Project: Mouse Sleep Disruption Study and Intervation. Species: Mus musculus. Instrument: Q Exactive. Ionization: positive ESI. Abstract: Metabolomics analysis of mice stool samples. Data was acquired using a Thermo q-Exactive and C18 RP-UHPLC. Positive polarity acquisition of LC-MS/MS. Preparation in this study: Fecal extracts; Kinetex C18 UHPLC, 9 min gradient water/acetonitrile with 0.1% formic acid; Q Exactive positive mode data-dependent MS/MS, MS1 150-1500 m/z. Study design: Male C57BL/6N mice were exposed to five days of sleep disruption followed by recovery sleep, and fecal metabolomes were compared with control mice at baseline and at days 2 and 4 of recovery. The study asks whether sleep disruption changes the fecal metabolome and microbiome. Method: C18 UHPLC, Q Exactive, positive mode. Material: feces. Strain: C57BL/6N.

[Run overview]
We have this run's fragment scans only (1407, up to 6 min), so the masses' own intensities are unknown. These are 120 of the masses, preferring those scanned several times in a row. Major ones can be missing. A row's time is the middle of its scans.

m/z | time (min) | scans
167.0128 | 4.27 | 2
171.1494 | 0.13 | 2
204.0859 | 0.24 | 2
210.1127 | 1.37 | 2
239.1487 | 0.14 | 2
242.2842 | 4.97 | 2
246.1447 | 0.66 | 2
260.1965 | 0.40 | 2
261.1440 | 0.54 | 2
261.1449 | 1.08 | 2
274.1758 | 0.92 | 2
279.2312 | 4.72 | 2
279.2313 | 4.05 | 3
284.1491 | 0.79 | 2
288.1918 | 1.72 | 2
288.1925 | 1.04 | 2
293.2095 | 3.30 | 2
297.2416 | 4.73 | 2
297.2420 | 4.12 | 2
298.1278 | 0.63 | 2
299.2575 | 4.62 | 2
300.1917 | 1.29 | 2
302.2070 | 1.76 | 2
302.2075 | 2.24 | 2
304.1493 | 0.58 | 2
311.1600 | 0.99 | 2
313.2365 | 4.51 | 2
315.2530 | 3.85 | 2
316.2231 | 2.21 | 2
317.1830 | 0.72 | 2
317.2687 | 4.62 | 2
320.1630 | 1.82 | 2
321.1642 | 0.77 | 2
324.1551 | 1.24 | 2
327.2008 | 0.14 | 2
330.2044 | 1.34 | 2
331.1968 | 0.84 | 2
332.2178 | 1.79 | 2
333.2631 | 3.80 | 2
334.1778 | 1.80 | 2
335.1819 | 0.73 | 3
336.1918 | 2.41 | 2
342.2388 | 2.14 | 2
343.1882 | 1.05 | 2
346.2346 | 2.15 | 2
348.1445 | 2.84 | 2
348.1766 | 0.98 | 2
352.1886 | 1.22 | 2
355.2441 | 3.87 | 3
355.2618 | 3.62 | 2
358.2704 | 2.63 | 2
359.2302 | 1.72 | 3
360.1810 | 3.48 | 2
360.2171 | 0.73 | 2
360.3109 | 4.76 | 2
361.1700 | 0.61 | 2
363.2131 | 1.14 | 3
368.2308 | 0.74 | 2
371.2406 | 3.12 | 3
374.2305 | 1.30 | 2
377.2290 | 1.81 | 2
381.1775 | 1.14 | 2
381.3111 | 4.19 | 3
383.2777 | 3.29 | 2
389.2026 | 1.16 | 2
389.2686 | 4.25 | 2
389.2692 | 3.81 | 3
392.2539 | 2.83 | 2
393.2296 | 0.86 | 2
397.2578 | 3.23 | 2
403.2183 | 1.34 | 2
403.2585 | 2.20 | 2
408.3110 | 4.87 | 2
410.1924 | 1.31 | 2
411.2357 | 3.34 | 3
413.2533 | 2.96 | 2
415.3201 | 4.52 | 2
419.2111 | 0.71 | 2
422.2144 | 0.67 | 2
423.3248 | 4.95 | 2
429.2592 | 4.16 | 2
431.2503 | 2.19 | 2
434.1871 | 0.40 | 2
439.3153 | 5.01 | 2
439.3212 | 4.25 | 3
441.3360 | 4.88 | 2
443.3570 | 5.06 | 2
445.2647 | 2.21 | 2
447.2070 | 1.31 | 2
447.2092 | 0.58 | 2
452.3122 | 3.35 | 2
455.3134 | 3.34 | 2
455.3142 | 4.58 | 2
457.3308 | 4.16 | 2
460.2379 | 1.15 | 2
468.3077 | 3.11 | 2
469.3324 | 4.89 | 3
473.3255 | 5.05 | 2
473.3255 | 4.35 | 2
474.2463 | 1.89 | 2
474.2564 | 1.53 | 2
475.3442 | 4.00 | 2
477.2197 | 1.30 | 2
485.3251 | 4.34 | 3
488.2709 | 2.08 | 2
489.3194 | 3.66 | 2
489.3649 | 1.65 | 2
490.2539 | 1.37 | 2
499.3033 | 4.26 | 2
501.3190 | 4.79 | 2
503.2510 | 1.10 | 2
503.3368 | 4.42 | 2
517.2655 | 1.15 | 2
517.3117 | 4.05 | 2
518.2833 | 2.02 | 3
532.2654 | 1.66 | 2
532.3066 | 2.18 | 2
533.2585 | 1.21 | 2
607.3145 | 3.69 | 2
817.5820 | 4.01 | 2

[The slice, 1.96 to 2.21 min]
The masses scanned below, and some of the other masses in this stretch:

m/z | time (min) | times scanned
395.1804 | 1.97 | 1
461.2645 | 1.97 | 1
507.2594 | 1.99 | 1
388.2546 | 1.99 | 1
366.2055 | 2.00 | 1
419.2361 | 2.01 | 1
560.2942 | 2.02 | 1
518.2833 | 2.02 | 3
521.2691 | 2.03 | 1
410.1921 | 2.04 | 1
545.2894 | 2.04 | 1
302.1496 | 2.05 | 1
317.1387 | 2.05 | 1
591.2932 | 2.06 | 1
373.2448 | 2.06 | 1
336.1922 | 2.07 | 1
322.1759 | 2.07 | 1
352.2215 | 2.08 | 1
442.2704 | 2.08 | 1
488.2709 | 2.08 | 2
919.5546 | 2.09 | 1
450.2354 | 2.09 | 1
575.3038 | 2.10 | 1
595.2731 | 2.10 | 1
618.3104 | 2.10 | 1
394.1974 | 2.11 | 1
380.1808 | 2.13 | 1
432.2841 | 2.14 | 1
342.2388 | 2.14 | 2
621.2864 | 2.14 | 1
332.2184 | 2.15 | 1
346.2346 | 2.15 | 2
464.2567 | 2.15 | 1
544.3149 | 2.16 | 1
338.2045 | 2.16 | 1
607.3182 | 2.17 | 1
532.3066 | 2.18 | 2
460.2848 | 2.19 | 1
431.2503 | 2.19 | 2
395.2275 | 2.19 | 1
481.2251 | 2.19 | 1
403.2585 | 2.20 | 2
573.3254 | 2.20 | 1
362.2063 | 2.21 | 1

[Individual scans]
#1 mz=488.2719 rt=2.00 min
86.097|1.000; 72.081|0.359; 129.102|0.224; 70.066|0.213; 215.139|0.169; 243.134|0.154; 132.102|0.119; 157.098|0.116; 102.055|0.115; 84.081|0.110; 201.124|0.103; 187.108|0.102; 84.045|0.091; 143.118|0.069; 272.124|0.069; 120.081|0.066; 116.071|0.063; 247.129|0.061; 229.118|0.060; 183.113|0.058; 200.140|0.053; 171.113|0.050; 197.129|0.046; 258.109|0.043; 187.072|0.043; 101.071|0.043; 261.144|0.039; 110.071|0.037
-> C21H38N5O8+; most likely C21H37N5O8 as [M+H]+. No structure assigned. (p = 0.94).
Assigned peaks:
70.066 = C4H8N+
72.081 = C4H10N+
84.045 = C4H6NO+
84.081 = C5H10N+
86.097 = C5H12N+
101.071 = C4H9N2O+
102.055 = C4H8NO2+
116.071 = C5H10NO2+
132.102 = C6H14NO2+
143.118 = C7H15N2O+
157.098 = C7H13N2O2+
171.113 = C8H15N2O2+
183.113 = C9H15N2O2+
187.072 = C7H11N2O4+
187.108 = C8H15N2O3+
197.129 = C10H17N2O2+
200.140 = C9H18N3O2+
201.124 = C9H17N2O3+
215.139 = C10H19N2O3+
229.118 = C10H17N2O4+
243.134 = C11H19N2O4+
247.129 = C10H19N2O5+
258.109 = C10H16N3O5+
272.124 = C11H18N3O5+

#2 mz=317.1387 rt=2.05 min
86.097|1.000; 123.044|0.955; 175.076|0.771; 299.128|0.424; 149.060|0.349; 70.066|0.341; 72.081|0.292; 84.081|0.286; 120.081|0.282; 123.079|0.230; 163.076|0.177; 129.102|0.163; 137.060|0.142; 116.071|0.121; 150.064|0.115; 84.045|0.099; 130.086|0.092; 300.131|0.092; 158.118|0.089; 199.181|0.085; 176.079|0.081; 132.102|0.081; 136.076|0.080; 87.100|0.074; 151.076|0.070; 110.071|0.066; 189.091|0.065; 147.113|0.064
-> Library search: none. Ranked ion formulas (unconfirmed): C12H22N4O4P+, score 0.10. Losses from the precursor: H2O to 299.128. Fragments with one fitting formula: 158.118 C8H16NO2+, 147.113 C6H15N2O2+, 116.071 C5H10NO2+, 86.097 C5H12N+, 84.081 C5H10N+, 84.045 C4H6NO+, 72.081 C4H10N+, 70.066 C4H8N+. Possible markers: 86.097 (leucine or isoleucine immonium), 84.081 (lysine or pipecolate immonium), 70.066 (proline immonium).

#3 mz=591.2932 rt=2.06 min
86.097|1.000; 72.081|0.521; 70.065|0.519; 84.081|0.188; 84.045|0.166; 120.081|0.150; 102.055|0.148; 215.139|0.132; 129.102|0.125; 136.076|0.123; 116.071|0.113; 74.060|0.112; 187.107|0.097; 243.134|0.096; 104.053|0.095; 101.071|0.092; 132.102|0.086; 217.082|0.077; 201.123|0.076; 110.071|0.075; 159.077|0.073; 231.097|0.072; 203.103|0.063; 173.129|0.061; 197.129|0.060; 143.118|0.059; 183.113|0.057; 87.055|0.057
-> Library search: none. Formula: undetermined. Fragments with one fitting formula: 116.071 C5H10NO2+, 102.055 C4H8NO2+, 101.071 C4H9N2O+, 87.055 C3H7N2O+, 86.097 C5H12N+, 84.081 C5H10N+, 84.045 C4H6NO+, 74.060 C3H8NO+, 72.081 C4H10N+, 70.065 C4H8N+. Possible markers: 86.097 (leucine or isoleucine immonium), 84.081 (lysine or pipecolate immonium), 84.045 (glutamate or glutamine fragment).

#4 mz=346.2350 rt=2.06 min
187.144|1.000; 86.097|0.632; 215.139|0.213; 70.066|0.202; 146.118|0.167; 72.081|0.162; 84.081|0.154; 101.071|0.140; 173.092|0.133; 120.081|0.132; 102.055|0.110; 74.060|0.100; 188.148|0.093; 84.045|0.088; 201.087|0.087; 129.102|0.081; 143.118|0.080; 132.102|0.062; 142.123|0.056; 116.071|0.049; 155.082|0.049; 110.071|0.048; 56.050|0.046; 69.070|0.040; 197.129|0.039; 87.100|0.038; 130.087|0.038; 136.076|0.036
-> C16H32N3O5+; most likely C16H31N3O5 as [M+H]+. No structure assigned. (p = 0.90).
Assigned peaks:
56.050 = C3H6N+
70.066 = C4H8N+
72.081 = C4H10N+
74.060 = C3H8NO+
84.045 = C4H6NO+
84.081 = C5H10N+
86.097 = C5H12N+
101.071 = C4H9N2O+
102.055 = C4H8NO2+
110.071 = C5H8N3+
116.071 = C5H10NO2+
132.102 = C6H14NO2+
142.123 = C8H16NO+
143.118 = C7H15N2O+
146.118 = C7H16NO2+
155.082 = C7H11N2O2+ loss of C9H21NO3
173.092 = C7H13N2O3+ loss of C9H19NO2
187.144 = C9H19N2O2+ loss of C7H13NO3
201.087 = C8H13N2O4+ loss of C8H19NO
215.139 = C10H19N2O3+ loss of C6H13NO2

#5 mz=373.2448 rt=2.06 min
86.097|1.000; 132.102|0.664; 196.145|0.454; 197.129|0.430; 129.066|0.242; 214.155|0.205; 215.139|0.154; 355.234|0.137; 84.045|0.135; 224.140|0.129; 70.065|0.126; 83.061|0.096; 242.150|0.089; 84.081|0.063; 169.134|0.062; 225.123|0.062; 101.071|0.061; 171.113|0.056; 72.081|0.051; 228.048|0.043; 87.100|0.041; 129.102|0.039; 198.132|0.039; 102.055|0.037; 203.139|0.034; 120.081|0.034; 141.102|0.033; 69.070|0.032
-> C17H33N4O5+; most likely C17H32N4O5 as [M+H]+. No structure assigned. (p = 0.98).
Assigned peaks:
70.065 = C4H8N+
72.081 = C4H10N+
83.061 = C4H7N2+
84.045 = C4H6NO+
84.081 = C5H10N+
86.097 = C5H12N+
101.071 = C4H9N2O+
129.066 = C5H9N2O2+
132.102 = C6H14NO2+
169.134 = C9H17N2O+
171.113 = C8H15N2O2+
196.145 = C10H18N3O+ loss of C7H15NO4
197.129 = C10H17N2O2+ loss of C7H16N2O3
214.155 = C10H20N3O2+ loss of C7H13NO3
215.139 = C10H19N2O3+ loss of C7H14N2O2
224.140 = C11H18N3O2+ loss of C6H15NO3
225.123 = C11H17N2O3+ loss of C6H16N2O2
242.150 = C11H20N3O3+ loss of C6H13NO2
355.234 = C17H31N4O4+ loss of H2O
Candidates for C17H32N4O5 [M+H]+, with the chance of each:
0.08 Gln-Ile-Leu, CCC(C)C(NC(=O)C(N)CCC(N)=O)C(=O)NC(CC(C)C)C(=O)O
0.05 Gln-Leu-Ile, CCC(C)C(NC(=O)C(CC(C)C)NC(=O)C(N)CCC(N)=O)C(=O)O
0.05 Gln-Leu-Leu, CC(C)CC(NC(=O)C(CC(C)C)NC(=O)C(N)CCC(N)=O)C(=O)O
0.82 other

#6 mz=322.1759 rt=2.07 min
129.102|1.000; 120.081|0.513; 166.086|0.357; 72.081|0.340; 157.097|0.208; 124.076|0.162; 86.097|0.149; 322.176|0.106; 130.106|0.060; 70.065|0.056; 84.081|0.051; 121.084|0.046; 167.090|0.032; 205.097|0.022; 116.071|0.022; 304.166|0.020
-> Tentatively Val-Gly-Phe, CC(C)C(N)C(=O)NCC(=O)NC(Cc1ccccc1)C(=O)O or a related isomer (C16H23N3O4, [M+H]+). (p = 0.67). Class: Polypeptides.
Assigned peaks:
70.065 = C4H8N+
72.081 = C4H10N+
84.081 = C5H10N+
86.097 = C5H12N+
124.076 = C7H10NO+ loss of C9H14N2O3
157.097 = C7H13N2O2+ loss of C9H11NO2
166.086 = C9H12NO2+ loss of C7H12N2O2
322.176 = C16H24N3O4+ (precursor)

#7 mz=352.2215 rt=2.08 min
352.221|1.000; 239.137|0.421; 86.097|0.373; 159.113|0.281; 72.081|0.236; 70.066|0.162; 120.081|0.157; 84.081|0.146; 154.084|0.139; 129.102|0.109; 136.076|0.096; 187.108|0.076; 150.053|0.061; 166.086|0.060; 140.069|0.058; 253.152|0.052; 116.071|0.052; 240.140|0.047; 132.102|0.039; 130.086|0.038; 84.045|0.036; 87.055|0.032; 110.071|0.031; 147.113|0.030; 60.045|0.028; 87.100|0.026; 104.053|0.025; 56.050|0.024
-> C16H31N3NaO4+; most likely C16H31N3O4 as [M+Na]+. No structure assigned. (p = 0.74).
Assigned peaks:
56.050 = C3H6N+
60.045 = C2H6NO+
70.066 = C4H8N+
72.081 = C4H10N+
84.045 = C4H6NO+
84.081 = C5H10N+
86.097 = C5H12N+
87.055 = C3H7N2O+
110.071 = C5H8N3+
116.071 = C5H10NO2+
130.086 = C6H12NO2+
132.102 = C6H14NO2+
136.076 = C8H10NO+
140.069 = C5H11NNaO2+
147.113 = C6H15N2O2+
150.053 = C6H9NNaO2+
154.084 = C6H13NNaO2+ loss of C10H18N2O2
159.113 = C7H15N2O2+ loss of C9H16NNaO2
166.086 = C9H12NO2+
187.108 = C8H15N2O3+ loss of C8H16NNaO
239.137 = C10H20N2NaO3+ loss of C6H11NO
253.152 = C11H22N2NaO3+ loss of C5H9NO
352.221 = C16H31N3NaO4+ (precursor)
Candidates for C16H31N3O4 [M+Na]+, with the chance of each:
0.10 Val-Val-Ile, CCC(C)C(NC(=O)C(NC(=O)C(N)C(C)C)C(C)C)C(=O)O
0.03 Val-Val-Leu, CC(C)CC(NC(=O)C(NC(=O)C(N)C(C)C)C(C)C)C(=O)O
0.87 other

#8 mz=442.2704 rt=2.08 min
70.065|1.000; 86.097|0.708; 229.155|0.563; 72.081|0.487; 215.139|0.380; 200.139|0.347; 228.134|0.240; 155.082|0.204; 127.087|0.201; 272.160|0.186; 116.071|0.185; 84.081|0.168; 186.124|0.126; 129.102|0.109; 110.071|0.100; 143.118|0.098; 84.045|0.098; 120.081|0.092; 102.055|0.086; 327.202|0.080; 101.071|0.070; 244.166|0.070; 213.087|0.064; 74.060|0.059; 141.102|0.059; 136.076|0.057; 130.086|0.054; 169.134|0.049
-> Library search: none. Ranked ion formulas (unconfirmed): C25H36N3O4+, score 0.74. If right, neutral C25H35N3O4, [M+H]+. Under C25H36N3O4+: peaks explained: 272.160 C12H22N3O4+, 244.166 C11H22N3O3+, 229.155 C11H21N2O3+, 228.134 C10H18N3O3+, 215.139 C10H19N2O3+, 213.087 C9H13N2O4+, 200.139 C9H18N3O2+, 186.124 C8H16N3O2+, 169.134 C9H17N2O+, 155.082 C7H11N2O2+, 143.118 C7H15N2O+, 141.102 C7H13N2O+, 136.076 C8H10NO+, 130.086 C6H12NO2+, 127.087 C6H11N2O+, 116.071 C5H10NO2+, 110.071 C5H8N3+, 102.055 C4H8NO2+, 101.071 C4H9N2O+, 86.097 C5H12N+, 84.081 C5H10N+, 84.045 C4H6NO+, 74.060 C3H8NO+, 72.081 C4H10N+, 70.065 C4H8N+.

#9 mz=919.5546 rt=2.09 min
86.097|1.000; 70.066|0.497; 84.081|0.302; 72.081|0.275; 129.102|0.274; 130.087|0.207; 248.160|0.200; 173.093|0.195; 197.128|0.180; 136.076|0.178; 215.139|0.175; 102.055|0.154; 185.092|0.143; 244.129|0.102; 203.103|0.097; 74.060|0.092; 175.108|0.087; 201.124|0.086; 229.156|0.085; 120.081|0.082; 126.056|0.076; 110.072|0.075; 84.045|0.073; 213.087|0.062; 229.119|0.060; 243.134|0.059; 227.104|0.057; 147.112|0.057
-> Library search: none. Formula: undetermined. Fragments with one fitting formula: 147.112 C6H15N2O2+, 130.087 C6H12NO2+, 126.056 C6H8NO2+, 102.055 C4H8NO2+, 86.097 C5H12N+, 84.081 C5H10N+, 84.045 C4H6NO+, 74.060 C3H8NO+, 72.081 C4H10N+, 70.066 C4H8N+. Possible markers: 86.097 (leucine or isoleucine immonium), 84.081 (lysine or pipecolate immonium), 70.066 (proline immonium).

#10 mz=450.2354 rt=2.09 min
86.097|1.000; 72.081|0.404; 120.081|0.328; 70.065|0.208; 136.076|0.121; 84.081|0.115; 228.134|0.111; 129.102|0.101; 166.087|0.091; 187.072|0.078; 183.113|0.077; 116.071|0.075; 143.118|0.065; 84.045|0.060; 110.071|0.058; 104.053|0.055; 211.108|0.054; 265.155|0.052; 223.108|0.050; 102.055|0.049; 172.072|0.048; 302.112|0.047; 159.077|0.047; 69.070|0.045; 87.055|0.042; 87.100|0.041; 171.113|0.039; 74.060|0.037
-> C21H32N5O6+; most likely C21H31N5O6 as [M+H]+. No structure assigned. (p = 0.95).
Assigned peaks:
69.070 = C5H9+
70.065 = C4H8N+
72.081 = C4H10N+
84.045 = C4H6NO+
84.081 = C5H10N+
86.097 = C5H12N+
87.055 = C3H7N2O+
102.055 = C4H8NO2+
110.071 = C5H8N3+
116.071 = C5H10NO2+
136.076 = C8H10NO+
143.118 = C7H15N2O+
159.077 = C6H11N2O3+
166.087 = C9H12NO2+
172.072 = C6H10N3O3+
183.113 = C9H15N2O2+
187.072 = C7H11N2O4+
211.108 = C10H15N2O3+
223.108 = C11H15N2O3+
228.134 = C10H18N3O3+
265.155 = C14H21N2O3+ loss of C7H11N3O3
302.112 = C15H16N3O4+ loss of C6H16N2O2
Candidates for C21H31N5O6 [M+H]+, with the chance of each:
0.17 CCC(C)C(N)C(=O)NC(CC(N)=O)C(=O)NCC(=O)NC(Cc1ccccc1)C(=O)O (in silico)
0.83 other

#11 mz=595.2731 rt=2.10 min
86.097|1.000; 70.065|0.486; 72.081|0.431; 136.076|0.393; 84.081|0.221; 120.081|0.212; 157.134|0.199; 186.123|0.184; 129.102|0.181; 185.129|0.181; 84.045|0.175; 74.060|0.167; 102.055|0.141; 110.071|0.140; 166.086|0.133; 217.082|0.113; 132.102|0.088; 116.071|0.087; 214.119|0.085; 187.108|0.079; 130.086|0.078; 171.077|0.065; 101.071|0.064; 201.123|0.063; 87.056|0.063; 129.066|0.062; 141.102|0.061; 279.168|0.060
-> Best ion formula, uncertain: C23H43N6O10S+. This ion alone may not settle the call. (p = 0.79).
Assigned peaks:
70.065 = C4H8N+
72.081 = C4H10N+
74.060 = C3H8NO+
84.045 = C4H6NO+
84.081 = C5H10N+
86.097 = C5H12N+
87.056 = C3H7N2O+
101.071 = C4H9N2O+
102.055 = C4H8NO2+
110.071 = C5H8N3+
116.071 = C5H10NO2+
129.066 = C5H9N2O2+
130.086 = C6H12NO2+
132.102 = C6H14NO2+
136.076 = C8H10NO+
141.102 = C7H13N2O+
157.134 = C8H17N2O+
166.086 = C9H12NO2+
171.077 = C7H11N2O3+
185.129 = C9H17N2O2+
186.123 = C8H16N3O2+
187.108 = C8H15N2O3+
201.123 = C9H17N2O3+
214.119 = C9H16N3O3+

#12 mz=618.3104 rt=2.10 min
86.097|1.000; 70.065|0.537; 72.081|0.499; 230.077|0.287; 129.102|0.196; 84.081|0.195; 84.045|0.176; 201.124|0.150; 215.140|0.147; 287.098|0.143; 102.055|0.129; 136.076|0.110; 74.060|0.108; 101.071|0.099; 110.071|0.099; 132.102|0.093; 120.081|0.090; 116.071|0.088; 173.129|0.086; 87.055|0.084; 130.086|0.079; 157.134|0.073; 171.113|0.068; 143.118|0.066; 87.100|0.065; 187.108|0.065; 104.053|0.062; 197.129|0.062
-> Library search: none. Formula: undetermined. Fragments with one fitting formula: 157.134 C8H17N2O+, 136.076 C8H10NO+, 116.071 C5H10NO2+, 102.055 C4H8NO2+, 101.071 C4H9N2O+, 87.055 C3H7N2O+, 86.097 C5H12N+, 84.081 C5H10N+, 84.045 C4H6NO+, 74.060 C3H8NO+, 72.081 C4H10N+, 70.065 C4H8N+. Possible markers: 86.097 (leucine or isoleucine immonium), 84.081 (lysine or pipecolate immonium), 84.045 (glutamate or glutamine fragment).

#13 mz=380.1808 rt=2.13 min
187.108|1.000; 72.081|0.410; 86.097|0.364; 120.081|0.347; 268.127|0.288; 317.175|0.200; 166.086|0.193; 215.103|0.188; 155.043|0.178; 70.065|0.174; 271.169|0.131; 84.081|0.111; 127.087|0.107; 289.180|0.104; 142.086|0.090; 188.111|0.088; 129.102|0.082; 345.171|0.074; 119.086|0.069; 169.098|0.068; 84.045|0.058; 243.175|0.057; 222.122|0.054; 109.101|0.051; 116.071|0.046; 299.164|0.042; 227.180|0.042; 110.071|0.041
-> Tentatively Asp-Val-Phe, CC(C)C(NC(=O)C(N)CC(=O)O)C(=O)NC(Cc1ccccc1)C(=O)O or a related isomer (C18H25N3O6, [M+H]+). (p = 0.64).
Assigned peaks:
70.065 = C4H8N+
72.081 = C4H10N+
84.045 = C4H6NO+
84.081 = C5H10N+
86.097 = C5H12N+
109.101 = C8H13+
110.071 = C5H8N3+
116.071 = C5H10NO2+
119.086 = C9H11+
127.087 = C6H11N2O+
142.086 = C7H12NO2+
166.086 = C9H12NO2+
169.098 = C8H13N2O2+
187.108 = C8H15N2O3+ loss of C10H11NO3
215.103 = C9H15N2O4+ loss of C9H11NO2
227.180 = C17H23+ loss of CH3N3O6
243.175 = C17H23O+ loss of CH3N3O5
271.169 = C16H21N3O+•
289.180 = C16H23N3O2+•
317.175 = C17H23N3O3+•

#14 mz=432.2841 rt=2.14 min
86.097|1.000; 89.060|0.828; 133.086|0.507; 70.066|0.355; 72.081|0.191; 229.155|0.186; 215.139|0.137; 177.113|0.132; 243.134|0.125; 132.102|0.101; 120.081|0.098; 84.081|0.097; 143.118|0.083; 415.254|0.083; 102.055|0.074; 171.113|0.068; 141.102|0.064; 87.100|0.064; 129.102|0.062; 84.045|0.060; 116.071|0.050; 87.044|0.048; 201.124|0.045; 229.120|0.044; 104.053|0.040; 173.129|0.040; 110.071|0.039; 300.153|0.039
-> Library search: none. Formula: undetermined. Fragments with one fitting formula: 116.071 C5H10NO2+, 102.055 C4H8NO2+, 89.060 C4H9O2+, 86.097 C5H12N+, 84.081 C5H10N+, 84.045 C4H6NO+, 72.081 C4H10N+, 70.066 C4H8N+. Possible markers: 89.060 (polyethylene glycol unit), 86.097 (leucine or isoleucine immonium), 70.066 (proline immonium).

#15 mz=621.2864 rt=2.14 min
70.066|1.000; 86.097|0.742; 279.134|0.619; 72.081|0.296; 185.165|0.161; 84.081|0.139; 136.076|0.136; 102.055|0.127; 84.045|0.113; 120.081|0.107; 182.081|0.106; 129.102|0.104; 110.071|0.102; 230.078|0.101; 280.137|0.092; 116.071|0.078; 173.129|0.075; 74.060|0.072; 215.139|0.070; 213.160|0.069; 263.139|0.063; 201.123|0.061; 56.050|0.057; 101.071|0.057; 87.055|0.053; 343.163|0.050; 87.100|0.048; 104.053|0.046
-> Best ion formula, uncertain: C26H42N6NaO10+. This ion alone may not settle the call. (p = 0.79).
Assigned peaks:
56.050 = C3H6N+
70.066 = C4H8N+
72.081 = C4H10N+
74.060 = C3H8NO+
84.045 = C4H6NO+
84.081 = C5H10N+
86.097 = C5H12N+
87.055 = C3H7N2O+
101.071 = C4H9N2O+
102.055 = C4H8NO2+
110.071 = C5H8N3+
116.071 = C5H10NO2+
136.076 = C8H10NO+
173.129 = C8H17N2O2+
182.081 = C9H12NO3+
185.165 = C10H21N2O+
201.123 = C9H17N2O3+
215.139 = C10H19N2O3+
263.139 = C14H19N2O3+

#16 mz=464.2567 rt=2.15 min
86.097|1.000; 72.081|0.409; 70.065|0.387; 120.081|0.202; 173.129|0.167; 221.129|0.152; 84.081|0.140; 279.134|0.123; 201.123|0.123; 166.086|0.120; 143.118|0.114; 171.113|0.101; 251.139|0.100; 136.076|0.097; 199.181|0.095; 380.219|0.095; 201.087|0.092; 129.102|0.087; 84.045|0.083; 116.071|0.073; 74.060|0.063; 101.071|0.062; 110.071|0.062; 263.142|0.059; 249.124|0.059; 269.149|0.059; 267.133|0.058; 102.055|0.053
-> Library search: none. Ranked ion formulas (unconfirmed): C24H38N3O4S+, score 0.13. Fragments with one fitting formula: 116.071 C5H10NO2+, 102.055 C4H8NO2+, 101.071 C4H9N2O+, 86.097 C5H12N+, 84.081 C5H10N+, 84.045 C4H6NO+, 74.060 C3H8NO+, 72.081 C4H10N+, 70.065 C4H8N+. Possible markers: 86.097 (leucine or isoleucine immonium), 70.065 (proline immonium).

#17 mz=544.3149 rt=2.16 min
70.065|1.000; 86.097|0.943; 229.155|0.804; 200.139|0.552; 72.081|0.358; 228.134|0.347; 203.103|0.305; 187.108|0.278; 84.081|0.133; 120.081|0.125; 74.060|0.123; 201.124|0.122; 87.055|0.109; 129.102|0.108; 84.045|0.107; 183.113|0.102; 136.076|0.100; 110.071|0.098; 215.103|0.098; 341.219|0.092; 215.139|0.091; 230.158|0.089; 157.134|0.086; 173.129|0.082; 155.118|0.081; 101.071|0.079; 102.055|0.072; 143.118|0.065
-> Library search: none. Formula: undetermined. Fragments with one fitting formula: 102.055 C4H8NO2+, 101.071 C4H9N2O+, 87.055 C3H7N2O+, 86.097 C5H12N+, 84.081 C5H10N+, 84.045 C4H6NO+, 74.060 C3H8NO+, 72.081 C4H10N+, 70.065 C4H8N+. Possible markers: 86.097 (leucine or isoleucine immonium), 70.065 (proline immonium).

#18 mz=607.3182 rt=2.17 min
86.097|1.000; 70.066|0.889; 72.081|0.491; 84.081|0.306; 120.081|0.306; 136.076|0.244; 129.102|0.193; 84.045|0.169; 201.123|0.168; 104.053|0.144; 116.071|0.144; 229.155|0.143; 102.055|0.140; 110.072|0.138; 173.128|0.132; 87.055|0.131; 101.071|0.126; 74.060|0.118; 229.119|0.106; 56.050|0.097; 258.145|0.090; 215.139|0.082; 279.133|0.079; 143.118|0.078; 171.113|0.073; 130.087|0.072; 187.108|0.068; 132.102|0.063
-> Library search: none. Formula: undetermined. Fragments with one fitting formula: 130.087 C6H12NO2+, 116.071 C5H10NO2+, 102.055 C4H8NO2+, 101.071 C4H9N2O+, 87.055 C3H7N2O+, 86.097 C5H12N+, 84.081 C5H10N+, 84.045 C4H6NO+, 74.060 C3H8NO+, 72.081 C4H10N+, 70.066 C4H8N+, 56.050 C3H6N+. Possible markers: 86.097 (leucine or isoleucine immonium), 84.081 (lysine or pipecolate immonium), 84.045 (glutamate or glutamine fragment).

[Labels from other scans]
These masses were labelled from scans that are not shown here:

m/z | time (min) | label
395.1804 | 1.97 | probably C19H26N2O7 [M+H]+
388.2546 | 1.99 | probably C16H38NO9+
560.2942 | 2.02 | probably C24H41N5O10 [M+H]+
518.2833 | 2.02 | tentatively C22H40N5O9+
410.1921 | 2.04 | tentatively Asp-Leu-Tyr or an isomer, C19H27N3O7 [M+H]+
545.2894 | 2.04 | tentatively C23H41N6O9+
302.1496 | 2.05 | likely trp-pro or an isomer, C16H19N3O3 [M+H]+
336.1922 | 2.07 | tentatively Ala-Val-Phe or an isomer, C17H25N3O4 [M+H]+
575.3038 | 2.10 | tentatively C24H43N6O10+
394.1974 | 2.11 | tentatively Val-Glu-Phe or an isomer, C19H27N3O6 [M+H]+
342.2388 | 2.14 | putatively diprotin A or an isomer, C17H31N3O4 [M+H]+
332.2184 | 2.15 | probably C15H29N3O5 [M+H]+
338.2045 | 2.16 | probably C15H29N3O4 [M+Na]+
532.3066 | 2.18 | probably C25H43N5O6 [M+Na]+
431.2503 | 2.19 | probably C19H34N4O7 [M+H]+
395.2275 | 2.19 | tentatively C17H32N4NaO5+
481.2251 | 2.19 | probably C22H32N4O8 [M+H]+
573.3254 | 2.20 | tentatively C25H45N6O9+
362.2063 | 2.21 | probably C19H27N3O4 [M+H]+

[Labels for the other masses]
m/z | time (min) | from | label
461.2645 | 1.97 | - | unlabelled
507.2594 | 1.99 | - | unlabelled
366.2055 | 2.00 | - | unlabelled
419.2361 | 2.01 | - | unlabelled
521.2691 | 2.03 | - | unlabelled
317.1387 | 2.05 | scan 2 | unlabelled
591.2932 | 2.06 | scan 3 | unlabelled
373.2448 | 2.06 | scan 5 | probably C17H32N4O5 [M+H]+
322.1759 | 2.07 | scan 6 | tentatively Val-Gly-Phe or an isomer, C16H23N3O4 [M+H]+
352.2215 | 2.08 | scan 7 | probably C16H31N3O4 [M+Na]+
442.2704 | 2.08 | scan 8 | unlabelled
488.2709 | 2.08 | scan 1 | probably C21H37N5O8 [M+H]+
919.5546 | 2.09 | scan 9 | unlabelled
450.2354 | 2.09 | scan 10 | probably C21H31N5O6 [M+H]+
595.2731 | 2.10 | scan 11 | tentatively C23H43N6O10S+
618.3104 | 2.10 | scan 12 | unlabelled
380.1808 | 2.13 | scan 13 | tentatively Asp-Val-Phe or an isomer, C18H25N3O6 [M+H]+
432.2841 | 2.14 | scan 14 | unlabelled
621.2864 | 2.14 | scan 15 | tentatively C26H42N6NaO10+
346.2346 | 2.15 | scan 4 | probably C16H31N3O5 [M+H]+
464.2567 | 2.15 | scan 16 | unlabelled
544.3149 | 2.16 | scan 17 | unlabelled
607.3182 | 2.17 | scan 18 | unlabelled
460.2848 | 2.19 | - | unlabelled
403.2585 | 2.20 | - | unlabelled